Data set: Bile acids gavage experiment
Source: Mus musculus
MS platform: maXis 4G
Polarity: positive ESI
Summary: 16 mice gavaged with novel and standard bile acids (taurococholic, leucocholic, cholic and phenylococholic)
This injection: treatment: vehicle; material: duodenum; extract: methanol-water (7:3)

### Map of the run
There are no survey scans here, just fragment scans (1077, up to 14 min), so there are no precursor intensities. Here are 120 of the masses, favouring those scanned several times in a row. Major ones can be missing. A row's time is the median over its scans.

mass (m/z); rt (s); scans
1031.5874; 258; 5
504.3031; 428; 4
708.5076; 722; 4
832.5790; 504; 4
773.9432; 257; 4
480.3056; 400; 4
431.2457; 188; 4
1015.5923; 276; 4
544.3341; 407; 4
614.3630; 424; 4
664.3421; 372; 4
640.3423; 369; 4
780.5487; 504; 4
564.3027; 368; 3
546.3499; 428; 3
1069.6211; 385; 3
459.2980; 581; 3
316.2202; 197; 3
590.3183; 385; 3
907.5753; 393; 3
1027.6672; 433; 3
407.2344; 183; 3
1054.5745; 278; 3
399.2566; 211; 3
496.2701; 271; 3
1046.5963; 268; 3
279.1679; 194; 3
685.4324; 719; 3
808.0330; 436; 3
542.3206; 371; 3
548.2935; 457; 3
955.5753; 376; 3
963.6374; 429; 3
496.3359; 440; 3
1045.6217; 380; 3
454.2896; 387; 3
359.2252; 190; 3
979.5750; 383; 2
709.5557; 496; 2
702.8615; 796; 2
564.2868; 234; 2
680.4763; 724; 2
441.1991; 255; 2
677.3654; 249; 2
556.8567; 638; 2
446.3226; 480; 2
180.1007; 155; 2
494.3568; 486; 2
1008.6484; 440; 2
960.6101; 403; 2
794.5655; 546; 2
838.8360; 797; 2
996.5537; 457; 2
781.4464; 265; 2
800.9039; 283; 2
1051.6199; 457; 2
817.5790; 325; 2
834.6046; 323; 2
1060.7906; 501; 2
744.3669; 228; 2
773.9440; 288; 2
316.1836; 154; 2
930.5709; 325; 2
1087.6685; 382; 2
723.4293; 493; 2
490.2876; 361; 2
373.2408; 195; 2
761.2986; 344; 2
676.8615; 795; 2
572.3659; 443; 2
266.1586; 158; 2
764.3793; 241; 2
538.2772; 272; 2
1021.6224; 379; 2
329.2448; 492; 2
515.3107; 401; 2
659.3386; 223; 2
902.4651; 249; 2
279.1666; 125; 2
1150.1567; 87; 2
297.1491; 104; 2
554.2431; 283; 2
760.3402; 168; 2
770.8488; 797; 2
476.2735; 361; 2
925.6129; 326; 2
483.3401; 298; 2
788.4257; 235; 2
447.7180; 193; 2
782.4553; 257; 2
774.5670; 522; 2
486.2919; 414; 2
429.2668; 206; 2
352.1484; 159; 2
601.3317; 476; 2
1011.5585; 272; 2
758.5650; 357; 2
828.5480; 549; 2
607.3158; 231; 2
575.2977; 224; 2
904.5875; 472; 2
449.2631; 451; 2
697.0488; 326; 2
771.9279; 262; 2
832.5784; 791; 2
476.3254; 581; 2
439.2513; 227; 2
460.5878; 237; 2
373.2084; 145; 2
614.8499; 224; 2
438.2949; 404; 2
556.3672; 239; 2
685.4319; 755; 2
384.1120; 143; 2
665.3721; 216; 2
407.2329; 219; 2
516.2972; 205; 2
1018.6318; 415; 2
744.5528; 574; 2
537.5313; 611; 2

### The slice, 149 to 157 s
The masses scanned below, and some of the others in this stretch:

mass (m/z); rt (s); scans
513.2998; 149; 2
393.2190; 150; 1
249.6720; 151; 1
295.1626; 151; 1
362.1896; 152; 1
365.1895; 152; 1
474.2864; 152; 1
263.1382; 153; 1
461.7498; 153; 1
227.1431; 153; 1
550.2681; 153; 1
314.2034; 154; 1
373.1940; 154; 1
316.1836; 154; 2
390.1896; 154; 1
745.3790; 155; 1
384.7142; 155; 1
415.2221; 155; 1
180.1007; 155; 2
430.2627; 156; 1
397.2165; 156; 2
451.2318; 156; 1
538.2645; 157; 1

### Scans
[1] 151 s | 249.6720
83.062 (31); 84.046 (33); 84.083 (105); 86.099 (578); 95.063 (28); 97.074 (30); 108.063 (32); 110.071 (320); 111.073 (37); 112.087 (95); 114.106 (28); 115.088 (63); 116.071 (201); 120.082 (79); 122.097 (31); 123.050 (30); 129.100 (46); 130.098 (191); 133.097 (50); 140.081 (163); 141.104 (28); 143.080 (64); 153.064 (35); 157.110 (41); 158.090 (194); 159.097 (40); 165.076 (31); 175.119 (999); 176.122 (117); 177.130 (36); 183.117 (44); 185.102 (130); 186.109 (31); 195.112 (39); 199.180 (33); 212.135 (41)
Not annotated.

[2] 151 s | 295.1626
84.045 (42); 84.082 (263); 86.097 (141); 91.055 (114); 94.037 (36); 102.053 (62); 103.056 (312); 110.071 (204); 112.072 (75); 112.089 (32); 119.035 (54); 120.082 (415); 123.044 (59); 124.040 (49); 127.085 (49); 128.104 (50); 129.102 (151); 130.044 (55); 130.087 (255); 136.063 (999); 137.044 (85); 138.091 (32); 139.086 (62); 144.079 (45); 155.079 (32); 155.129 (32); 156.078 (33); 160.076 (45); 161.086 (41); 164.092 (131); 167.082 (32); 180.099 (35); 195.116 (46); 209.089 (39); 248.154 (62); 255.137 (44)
Likely formula C15H22N2O4 ([M+H]+, ion C15H23N2O4+). A better scan would help confirm this. Confidence 0.75.

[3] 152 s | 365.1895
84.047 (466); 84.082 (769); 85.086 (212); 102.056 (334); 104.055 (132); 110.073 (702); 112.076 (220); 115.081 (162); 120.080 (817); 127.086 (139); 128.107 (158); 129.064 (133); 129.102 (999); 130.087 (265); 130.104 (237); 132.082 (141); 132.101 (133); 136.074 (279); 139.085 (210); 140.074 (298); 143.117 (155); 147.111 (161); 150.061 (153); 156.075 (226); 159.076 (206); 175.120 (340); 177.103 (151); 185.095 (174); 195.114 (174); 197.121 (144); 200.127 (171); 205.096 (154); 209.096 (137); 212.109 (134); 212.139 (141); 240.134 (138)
Fragments with one fitting formula: 159.076 C6H11N2O3+, 130.087 C6H12NO2+, 129.102 C6H13N2O+, 128.107 C7H14NO+, 112.076 C6H10NO+.

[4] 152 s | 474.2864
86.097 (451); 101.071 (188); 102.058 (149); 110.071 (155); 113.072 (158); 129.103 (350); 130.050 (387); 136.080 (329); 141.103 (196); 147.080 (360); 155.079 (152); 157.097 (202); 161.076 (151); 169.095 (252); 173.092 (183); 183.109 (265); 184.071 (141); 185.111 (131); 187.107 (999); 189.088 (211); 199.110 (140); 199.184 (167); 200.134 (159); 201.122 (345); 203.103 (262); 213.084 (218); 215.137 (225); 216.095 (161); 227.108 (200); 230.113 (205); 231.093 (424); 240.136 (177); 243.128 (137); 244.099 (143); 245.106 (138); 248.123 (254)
Fragments with one fitting formula: 157.097 C7H13N2O2+, 141.103 C7H13N2O+, 130.050 C5H8NO3+, 129.103 C6H13N2O+, 101.071 C4H9N2O+.

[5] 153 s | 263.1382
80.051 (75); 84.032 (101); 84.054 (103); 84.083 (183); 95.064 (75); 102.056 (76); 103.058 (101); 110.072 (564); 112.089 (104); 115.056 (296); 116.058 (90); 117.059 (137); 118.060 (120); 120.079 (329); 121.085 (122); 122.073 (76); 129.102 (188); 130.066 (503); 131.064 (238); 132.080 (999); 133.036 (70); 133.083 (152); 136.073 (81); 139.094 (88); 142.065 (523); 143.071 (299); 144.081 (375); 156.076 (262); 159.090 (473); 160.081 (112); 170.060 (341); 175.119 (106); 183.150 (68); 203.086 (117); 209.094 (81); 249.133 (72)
Fragments with one fitting formula: 144.081 C10H10N+, 142.065 C10H8N+, 130.066 C9H8N+, 102.056 C4H8NO2+.

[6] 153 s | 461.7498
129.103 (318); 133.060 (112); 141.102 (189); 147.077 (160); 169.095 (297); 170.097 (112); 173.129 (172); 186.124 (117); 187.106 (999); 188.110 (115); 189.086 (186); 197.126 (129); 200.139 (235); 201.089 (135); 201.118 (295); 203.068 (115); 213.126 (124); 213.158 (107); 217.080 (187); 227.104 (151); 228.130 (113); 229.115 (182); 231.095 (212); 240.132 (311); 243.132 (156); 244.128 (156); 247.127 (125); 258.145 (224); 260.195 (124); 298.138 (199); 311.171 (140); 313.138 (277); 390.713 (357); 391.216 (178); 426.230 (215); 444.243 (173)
Fragments with one fitting formula: 147.077 C5H11N2O3+, 129.103 C6H13N2O+.

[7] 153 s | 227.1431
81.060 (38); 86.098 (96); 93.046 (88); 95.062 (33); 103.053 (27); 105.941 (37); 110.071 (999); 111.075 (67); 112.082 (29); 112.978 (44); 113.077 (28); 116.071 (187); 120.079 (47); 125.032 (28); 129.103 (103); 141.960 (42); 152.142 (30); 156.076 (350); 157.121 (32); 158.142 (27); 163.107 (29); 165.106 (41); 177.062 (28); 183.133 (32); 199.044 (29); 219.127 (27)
Unassigned.

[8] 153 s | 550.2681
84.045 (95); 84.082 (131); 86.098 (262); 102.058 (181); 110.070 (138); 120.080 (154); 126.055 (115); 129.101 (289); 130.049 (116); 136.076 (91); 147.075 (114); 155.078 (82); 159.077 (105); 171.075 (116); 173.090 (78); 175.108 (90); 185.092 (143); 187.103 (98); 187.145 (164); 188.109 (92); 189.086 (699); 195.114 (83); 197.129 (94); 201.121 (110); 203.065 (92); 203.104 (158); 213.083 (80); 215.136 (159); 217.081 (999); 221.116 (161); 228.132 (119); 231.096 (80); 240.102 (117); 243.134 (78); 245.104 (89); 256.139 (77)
Peaks explained: 203.104 C8H15N2O4+, 187.145 C9H19N2O2+, 120.080 C8H10N+. Tentative composition C22H40N5O11+. Confidence 0.54.

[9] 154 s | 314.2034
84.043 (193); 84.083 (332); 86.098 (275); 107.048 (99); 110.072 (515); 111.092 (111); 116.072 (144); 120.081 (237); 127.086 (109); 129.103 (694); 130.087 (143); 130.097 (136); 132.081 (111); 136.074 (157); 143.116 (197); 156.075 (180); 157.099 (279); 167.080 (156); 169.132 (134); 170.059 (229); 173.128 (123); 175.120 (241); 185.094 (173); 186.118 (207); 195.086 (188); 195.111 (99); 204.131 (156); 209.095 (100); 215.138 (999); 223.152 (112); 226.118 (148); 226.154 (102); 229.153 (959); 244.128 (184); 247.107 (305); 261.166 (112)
Fragments with one fitting formula: 130.097 C5H12N3O+, 111.092 C6H11N2+.

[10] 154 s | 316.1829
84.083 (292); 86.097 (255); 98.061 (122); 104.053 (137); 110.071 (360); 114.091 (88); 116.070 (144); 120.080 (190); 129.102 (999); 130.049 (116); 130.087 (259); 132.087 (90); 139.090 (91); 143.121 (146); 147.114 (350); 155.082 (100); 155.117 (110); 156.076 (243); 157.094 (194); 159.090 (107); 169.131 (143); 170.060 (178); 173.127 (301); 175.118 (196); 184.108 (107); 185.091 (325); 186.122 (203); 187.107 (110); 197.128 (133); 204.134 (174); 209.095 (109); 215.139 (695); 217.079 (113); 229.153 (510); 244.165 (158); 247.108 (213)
Assigned product ions: 215.139 C10H19N2O3+, 129.102 C6H13N2O+. Likely formula C14H25N3O5 ([M+H]+, ion C14H26N3O5+). Confidence 0.85.

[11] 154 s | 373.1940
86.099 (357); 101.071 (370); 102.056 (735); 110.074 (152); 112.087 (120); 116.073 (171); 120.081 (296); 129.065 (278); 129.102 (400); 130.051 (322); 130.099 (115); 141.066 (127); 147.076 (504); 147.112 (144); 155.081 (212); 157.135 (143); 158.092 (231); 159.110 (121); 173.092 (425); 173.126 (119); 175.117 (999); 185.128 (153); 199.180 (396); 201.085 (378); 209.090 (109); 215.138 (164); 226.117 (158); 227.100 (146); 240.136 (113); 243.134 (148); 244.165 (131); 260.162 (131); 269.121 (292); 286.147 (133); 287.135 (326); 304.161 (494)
Tentative composition C17H29N2O7+. This ion alone may not settle the call.

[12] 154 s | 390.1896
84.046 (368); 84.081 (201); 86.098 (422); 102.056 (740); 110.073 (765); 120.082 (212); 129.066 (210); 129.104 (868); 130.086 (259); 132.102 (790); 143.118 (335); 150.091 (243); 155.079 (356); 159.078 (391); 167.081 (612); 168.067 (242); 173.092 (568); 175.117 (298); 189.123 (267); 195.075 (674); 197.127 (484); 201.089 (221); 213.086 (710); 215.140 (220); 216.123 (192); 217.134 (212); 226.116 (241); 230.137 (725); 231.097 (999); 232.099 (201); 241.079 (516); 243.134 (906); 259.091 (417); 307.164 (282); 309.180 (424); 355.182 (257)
Fragments with one fitting formula: 173.092 C7H13N2O3+, 129.066 C5H9N2O2+, 120.082 C8H10N+, 84.081 C5H10N+.

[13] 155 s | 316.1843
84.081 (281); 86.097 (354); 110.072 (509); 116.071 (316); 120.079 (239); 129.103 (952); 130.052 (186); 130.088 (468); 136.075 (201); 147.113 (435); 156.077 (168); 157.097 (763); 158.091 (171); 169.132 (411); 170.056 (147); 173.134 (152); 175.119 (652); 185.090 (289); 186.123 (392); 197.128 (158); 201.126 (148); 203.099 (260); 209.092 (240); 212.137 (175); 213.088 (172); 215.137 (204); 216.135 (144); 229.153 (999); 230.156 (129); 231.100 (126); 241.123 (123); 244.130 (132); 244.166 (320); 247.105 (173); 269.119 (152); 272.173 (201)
Fragments: 157.097 C7H13N2O2+, 129.103 C6H13N2O+. Likely formula C14H25N3O5 ([M+H]+, ion C14H26N3O5+). Confidence 0.85.

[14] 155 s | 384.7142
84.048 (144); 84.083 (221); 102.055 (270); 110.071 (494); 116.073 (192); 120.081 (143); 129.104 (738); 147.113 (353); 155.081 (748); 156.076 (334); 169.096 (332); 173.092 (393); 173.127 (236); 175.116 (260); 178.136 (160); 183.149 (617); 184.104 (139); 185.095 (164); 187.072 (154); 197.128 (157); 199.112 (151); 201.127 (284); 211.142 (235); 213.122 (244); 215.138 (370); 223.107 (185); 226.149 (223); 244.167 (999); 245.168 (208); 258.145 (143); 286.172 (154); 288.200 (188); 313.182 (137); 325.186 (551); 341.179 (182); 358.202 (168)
Fragments with one fitting formula: 173.092 C7H13N2O3+, 147.113 C6H15N2O2+, 120.081 C8H10N+, 110.071 C5H8N3+, 102.055 C4H8NO2+.

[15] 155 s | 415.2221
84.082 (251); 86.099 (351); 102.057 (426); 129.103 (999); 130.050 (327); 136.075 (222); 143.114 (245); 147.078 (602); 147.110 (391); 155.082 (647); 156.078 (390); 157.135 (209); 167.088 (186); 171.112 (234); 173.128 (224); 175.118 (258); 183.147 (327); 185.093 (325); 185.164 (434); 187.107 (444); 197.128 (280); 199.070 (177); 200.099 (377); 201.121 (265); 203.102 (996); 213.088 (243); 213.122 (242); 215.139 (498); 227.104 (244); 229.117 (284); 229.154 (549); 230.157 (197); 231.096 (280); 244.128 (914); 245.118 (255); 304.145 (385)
Fragments with one fitting formula: 155.082 C7H11N2O2+, 130.050 C5H8NO3+, 129.103 C6H13N2O+.

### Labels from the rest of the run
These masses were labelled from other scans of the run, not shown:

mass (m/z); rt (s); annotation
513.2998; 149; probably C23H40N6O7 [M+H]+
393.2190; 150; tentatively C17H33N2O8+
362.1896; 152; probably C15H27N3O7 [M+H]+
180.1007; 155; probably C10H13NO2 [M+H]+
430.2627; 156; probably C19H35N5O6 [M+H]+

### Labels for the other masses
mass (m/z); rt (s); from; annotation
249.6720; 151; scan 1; unknown
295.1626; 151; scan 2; probably C15H22N2O4 [M+H]+
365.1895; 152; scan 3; unknown
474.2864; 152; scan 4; unknown
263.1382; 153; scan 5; unknown
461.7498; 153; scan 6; unknown
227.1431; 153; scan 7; unknown
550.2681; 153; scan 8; tentatively C22H40N5O11+
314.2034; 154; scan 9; unknown
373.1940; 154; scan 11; tentatively C17H29N2O7+
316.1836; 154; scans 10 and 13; probably C14H25N3O5 [M+H]+
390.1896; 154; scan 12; unknown
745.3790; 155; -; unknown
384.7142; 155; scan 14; unknown
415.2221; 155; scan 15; unknown
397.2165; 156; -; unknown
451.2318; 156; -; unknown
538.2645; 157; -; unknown